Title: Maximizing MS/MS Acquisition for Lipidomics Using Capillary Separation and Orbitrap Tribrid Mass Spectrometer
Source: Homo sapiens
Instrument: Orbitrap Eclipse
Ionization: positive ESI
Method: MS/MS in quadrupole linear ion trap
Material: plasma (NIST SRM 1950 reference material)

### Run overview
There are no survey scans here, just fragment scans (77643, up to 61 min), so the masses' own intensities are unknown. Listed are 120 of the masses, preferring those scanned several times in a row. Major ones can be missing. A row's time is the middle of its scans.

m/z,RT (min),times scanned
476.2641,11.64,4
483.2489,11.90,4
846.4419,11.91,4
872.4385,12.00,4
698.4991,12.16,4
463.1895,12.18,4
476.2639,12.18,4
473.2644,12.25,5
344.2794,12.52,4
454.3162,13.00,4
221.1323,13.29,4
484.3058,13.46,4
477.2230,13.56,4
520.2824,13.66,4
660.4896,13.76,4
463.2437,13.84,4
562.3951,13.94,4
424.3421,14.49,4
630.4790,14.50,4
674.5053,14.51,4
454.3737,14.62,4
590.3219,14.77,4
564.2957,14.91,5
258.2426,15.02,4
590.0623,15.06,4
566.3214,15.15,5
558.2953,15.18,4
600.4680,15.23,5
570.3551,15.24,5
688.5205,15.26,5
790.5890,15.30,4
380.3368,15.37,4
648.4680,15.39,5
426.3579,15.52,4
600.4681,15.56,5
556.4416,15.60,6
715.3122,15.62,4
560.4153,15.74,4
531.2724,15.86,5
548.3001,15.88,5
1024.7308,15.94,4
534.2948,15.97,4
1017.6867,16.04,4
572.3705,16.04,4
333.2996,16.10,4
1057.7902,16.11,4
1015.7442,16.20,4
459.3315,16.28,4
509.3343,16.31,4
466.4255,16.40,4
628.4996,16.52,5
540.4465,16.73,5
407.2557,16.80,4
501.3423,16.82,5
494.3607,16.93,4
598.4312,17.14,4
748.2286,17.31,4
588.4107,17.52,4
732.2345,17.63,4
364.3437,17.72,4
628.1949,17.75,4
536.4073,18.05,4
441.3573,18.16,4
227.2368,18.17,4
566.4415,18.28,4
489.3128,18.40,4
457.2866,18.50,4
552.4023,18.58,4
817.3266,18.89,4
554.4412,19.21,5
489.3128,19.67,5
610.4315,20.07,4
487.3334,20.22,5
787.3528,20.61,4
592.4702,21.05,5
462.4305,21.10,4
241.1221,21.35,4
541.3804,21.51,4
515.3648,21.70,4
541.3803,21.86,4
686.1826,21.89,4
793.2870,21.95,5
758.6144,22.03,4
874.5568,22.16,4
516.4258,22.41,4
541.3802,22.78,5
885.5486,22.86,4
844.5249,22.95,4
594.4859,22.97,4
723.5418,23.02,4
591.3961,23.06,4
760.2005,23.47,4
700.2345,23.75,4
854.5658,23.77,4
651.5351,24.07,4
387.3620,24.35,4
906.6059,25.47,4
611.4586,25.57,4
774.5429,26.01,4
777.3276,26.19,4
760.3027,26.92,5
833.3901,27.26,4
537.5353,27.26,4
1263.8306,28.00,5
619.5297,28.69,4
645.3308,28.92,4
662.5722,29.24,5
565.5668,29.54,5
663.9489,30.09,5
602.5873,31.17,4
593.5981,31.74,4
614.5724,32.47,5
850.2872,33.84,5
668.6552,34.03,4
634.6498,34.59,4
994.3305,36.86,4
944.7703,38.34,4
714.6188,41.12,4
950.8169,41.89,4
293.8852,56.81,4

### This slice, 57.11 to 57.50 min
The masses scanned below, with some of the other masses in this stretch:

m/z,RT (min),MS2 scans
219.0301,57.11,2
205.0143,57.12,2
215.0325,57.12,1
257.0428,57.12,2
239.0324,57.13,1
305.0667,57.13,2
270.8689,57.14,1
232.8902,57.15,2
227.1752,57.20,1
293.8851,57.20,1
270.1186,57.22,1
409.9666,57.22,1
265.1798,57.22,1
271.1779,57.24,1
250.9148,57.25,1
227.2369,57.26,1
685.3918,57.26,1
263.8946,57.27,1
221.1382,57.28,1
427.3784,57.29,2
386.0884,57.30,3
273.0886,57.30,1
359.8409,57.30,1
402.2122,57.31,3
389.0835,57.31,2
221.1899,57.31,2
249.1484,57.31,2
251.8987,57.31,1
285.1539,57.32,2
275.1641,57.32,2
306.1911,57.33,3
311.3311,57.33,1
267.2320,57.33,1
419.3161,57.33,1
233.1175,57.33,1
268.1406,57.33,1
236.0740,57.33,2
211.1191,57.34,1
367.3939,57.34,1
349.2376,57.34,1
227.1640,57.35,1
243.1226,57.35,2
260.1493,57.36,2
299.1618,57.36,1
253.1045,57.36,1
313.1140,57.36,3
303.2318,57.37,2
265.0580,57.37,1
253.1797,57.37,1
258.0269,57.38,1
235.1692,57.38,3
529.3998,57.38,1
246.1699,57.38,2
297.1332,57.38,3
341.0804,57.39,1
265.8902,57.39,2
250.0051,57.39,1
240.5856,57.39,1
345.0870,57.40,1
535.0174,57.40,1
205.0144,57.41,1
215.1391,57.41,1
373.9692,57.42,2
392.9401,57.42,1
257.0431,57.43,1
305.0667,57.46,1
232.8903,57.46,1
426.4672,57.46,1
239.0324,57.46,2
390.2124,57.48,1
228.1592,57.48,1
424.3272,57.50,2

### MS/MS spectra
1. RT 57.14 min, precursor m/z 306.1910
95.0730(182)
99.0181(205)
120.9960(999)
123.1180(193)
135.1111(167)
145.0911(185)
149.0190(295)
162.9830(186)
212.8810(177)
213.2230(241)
Ion formula probably C14H28NO6+. This scan alone may not settle the call. Much of the strong signal is not assigned to this ion.

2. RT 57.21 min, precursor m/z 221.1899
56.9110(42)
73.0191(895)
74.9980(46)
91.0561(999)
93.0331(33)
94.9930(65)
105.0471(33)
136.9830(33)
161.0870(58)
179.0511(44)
Ion formula probably C15H25O+. This scan alone may not settle the call. Much of the strong signal is not assigned to this ion.

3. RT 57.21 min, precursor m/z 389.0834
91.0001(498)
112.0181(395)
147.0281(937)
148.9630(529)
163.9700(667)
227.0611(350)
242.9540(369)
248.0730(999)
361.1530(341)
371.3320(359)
No confident match or formula.

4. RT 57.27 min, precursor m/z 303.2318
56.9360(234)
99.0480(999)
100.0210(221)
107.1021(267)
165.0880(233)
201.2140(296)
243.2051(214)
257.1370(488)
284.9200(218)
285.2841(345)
Ion formula probably C20H31O2+. Much of the strong signal is not assigned to this ion.

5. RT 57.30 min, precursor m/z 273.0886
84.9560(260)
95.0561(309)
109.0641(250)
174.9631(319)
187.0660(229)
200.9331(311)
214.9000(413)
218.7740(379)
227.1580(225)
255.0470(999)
No annotation.

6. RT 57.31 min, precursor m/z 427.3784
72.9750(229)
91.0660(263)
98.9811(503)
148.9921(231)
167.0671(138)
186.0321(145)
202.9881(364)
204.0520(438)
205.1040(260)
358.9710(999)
Ion formula C26H51O4+; adduct and structure open. This scan alone may not settle the call. Much of the strong signal is not assigned to this ion.

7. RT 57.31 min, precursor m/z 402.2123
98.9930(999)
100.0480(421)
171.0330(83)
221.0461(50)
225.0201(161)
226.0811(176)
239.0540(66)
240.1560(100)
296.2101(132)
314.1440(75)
Likely siloxane background ion. This scan alone may not settle the call.

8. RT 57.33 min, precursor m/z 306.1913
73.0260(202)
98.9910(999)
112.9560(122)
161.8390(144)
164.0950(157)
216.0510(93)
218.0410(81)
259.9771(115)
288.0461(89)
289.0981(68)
Ion formula probably C14H28NO6+. This scan alone may not settle the call. Much of the strong signal is not assigned to this ion.

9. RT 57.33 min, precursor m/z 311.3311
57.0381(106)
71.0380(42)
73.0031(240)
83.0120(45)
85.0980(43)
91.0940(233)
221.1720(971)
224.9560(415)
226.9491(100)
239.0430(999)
Likely siloxane background ion. This scan alone may not settle the call.

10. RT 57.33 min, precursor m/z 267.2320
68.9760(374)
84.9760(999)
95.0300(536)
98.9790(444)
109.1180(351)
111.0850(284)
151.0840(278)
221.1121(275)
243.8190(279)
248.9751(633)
Ion formula probably C17H31O2+. Much of the strong signal is not assigned to this ion.

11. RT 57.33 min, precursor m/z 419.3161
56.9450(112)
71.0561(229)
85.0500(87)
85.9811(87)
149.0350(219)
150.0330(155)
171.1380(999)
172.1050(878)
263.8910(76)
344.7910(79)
Ion formula probably C26H43O4+. Much of the strong signal is not assigned to this ion.

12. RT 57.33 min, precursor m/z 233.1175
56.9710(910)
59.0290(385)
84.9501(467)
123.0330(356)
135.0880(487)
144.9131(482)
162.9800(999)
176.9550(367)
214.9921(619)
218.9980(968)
Ion formula probably C14H17O3+. This ion alone may not settle the call. Much of the strong signal is not assigned to this ion.

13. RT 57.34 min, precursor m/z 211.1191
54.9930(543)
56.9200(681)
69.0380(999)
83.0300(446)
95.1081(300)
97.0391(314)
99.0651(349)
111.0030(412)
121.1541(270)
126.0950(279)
No confident match or formula.

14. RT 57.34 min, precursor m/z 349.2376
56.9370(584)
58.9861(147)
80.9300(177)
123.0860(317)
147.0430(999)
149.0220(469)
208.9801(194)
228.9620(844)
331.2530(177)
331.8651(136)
Ion formula probably C21H33O4+. Much of the strong signal is not assigned to this ion.

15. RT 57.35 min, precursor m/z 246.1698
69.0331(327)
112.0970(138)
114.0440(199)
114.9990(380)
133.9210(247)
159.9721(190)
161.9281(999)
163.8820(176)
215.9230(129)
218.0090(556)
Ion formula probably C12H24NO4+. Much of the strong signal is not assigned to this ion.

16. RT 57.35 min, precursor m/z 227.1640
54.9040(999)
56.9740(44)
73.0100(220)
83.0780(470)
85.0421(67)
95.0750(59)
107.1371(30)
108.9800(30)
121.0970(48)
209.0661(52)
Ion formula C13H23O3+; adduct and structure open. This scan alone may not settle the call. Much of the strong signal is not assigned to this ion.

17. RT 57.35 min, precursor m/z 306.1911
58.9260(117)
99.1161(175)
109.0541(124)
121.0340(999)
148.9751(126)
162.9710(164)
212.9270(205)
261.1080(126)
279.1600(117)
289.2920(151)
Ion formula probably C14H28NO6+. This scan alone may not settle the call. Much of the strong signal is not assigned to this ion.

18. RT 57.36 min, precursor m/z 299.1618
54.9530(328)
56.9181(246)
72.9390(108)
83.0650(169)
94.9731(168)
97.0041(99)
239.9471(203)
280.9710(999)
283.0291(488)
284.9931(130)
Ion formula probably C17H24NaO3+. This ion alone may not settle the call.

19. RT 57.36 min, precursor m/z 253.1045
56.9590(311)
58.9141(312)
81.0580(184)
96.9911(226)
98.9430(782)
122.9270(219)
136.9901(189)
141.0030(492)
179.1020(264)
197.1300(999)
No confident match or formula.

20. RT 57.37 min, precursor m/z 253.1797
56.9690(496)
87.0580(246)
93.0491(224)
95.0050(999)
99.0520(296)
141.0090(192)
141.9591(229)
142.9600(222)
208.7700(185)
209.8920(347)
Ion formula probably C15H25O3+. This ion alone may not settle the call. Much of the strong signal is not assigned to this ion.

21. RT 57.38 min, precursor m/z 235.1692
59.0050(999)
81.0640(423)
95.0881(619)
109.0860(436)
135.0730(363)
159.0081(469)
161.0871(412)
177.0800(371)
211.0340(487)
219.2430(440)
Ion formula probably C15H23O2+. Much of the strong signal is not assigned to this ion.

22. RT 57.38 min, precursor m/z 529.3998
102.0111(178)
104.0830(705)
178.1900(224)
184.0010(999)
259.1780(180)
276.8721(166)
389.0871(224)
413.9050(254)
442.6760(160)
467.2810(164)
Ion formula probably C32H53N2O4+. This scan alone may not settle the call.

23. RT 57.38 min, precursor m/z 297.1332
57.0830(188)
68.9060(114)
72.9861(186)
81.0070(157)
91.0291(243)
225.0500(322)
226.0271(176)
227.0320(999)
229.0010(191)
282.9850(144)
No confident match or formula.

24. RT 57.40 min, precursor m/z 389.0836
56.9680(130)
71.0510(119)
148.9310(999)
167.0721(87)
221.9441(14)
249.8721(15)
Likely inorganic or metal-containing ion.

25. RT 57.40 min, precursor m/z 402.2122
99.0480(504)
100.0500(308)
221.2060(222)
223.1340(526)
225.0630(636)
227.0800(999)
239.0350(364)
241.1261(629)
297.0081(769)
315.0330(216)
Likely siloxane background ion. This scan alone may not settle the call.

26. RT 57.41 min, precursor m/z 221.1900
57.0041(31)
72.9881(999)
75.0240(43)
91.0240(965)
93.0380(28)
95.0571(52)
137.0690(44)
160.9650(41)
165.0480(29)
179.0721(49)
Ion formula probably C15H25O+. This ion alone may not settle the call. Much of the strong signal is not assigned to this ion.

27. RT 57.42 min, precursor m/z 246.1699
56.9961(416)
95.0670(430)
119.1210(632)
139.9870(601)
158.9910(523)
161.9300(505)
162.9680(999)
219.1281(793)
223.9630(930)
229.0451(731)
Ion formula probably C12H24NO4+. Much of the strong signal is not assigned to this ion.

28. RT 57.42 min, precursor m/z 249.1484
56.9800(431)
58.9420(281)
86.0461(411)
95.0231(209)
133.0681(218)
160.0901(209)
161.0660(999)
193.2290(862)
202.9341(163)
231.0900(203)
Ion formula probably C15H21O3+. Much of the strong signal is not assigned to this ion.

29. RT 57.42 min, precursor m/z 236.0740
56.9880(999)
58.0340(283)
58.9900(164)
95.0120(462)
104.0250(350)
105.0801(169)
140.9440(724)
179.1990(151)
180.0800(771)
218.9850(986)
Ion formula probably C12H14NO2S+.

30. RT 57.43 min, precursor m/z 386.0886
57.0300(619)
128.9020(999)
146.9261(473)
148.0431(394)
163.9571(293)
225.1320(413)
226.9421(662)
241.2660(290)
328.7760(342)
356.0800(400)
No confident match or formula.

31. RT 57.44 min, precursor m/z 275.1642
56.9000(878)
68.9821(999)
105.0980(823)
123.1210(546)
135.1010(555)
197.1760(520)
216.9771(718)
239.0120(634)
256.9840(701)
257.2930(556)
No confident match or formula.

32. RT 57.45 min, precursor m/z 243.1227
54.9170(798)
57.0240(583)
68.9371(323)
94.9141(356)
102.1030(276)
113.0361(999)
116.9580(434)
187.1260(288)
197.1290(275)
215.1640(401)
Ion formula probably C12H19O5+. This ion alone may not settle the call. Much of the strong signal is not assigned to this ion.

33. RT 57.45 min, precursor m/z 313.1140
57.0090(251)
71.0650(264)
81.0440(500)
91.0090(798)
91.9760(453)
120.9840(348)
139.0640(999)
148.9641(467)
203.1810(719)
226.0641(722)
Unknown.

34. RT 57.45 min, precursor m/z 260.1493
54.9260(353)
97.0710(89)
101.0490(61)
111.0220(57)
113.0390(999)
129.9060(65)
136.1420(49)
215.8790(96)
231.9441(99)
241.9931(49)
Ion formula probably C12H22NO5+.
Peak formulas, by exact mass:
- 113.0390 C9H5+

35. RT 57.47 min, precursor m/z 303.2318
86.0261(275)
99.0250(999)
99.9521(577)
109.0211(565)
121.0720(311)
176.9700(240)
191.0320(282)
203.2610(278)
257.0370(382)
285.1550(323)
Ion formula probably C20H31O2+. Much of the strong signal is not assigned to this ion.

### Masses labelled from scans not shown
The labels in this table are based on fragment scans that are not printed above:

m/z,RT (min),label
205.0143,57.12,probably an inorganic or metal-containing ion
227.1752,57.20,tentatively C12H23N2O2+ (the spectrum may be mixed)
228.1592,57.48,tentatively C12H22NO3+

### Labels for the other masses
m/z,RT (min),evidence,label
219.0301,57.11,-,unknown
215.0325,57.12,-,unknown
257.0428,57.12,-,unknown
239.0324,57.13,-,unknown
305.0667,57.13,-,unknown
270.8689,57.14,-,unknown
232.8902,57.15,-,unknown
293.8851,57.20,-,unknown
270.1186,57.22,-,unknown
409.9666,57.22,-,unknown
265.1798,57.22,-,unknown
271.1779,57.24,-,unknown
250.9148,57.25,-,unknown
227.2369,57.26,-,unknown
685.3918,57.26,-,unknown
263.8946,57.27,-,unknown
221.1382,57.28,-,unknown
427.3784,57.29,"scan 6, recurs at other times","probably C26H51O4+ (the spectrum may be mixed) (perhaps background, or a peak's tail)"
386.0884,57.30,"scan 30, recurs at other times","unknown (perhaps background, or a peak's tail)"
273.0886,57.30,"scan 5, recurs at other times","unknown (perhaps background, or a peak's tail)"
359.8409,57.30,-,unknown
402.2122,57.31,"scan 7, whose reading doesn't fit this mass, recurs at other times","unknown (perhaps background, or a peak's tail)"
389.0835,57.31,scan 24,probably an inorganic or metal-containing ion
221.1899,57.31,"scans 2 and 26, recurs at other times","tentatively C15H25O+ (the spectrum may be mixed) (perhaps background, or a peak's tail)"
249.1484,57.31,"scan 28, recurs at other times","tentatively C15H21O3+ (the spectrum may be mixed) (perhaps background, or a peak's tail)"
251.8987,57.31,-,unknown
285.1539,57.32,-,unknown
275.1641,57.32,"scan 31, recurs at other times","unknown (perhaps background, or a peak's tail)"
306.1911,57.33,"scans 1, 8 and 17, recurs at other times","tentatively C14H28NO6+ (the spectrum may be mixed) (perhaps background, or a peak's tail)"
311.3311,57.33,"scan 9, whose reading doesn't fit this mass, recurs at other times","unknown (perhaps background, or a peak's tail)"
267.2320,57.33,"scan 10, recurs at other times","tentatively C17H31O2+ (the spectrum may be mixed) (perhaps background, or a peak's tail)"
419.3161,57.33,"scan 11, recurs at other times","tentatively C26H43O4+ (the spectrum may be mixed) (perhaps background, or a peak's tail)"
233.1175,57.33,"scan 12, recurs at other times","tentatively C14H17O3+ (the spectrum may be mixed) (perhaps background, or a peak's tail)"
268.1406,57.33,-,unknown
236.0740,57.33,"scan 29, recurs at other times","tentatively C12H14NO2S+ (perhaps background, or a peak's tail)"
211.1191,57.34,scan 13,unknown
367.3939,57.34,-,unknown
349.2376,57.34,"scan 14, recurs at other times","tentatively C21H33O4+ (the spectrum may be mixed) (perhaps background, or a peak's tail)"
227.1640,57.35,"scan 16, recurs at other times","probably C13H23O3+ (the spectrum may be mixed) (perhaps background, or a peak's tail)"
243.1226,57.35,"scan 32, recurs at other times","tentatively C12H19O5+ (the spectrum may be mixed) (perhaps background, or a peak's tail)"
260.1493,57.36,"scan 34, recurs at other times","tentatively C12H22NO5+ (perhaps background, or a peak's tail)"
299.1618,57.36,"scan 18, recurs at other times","tentatively C17H24NaO3+ (perhaps background, or a peak's tail)"
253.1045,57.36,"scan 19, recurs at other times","unknown (perhaps background, or a peak's tail)"
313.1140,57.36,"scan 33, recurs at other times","unknown (perhaps background, or a peak's tail)"
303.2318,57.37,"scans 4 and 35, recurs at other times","tentatively C20H31O2+ (the spectrum may be mixed) (perhaps background, or a peak's tail)"
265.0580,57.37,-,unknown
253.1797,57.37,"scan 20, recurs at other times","tentatively C15H25O3+ (the spectrum may be mixed) (perhaps background, or a peak's tail)"
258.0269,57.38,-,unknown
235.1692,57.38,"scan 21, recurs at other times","tentatively C15H23O2+ (the spectrum may be mixed) (perhaps background, or a peak's tail)"
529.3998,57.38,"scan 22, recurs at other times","tentatively C32H53N2O4+ (perhaps background, or a peak's tail)"
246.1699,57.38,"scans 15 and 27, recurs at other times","tentatively C12H24NO4+ (the spectrum may be mixed) (perhaps background, or a peak's tail)"
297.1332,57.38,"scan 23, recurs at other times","unknown (perhaps background, or a peak's tail)"
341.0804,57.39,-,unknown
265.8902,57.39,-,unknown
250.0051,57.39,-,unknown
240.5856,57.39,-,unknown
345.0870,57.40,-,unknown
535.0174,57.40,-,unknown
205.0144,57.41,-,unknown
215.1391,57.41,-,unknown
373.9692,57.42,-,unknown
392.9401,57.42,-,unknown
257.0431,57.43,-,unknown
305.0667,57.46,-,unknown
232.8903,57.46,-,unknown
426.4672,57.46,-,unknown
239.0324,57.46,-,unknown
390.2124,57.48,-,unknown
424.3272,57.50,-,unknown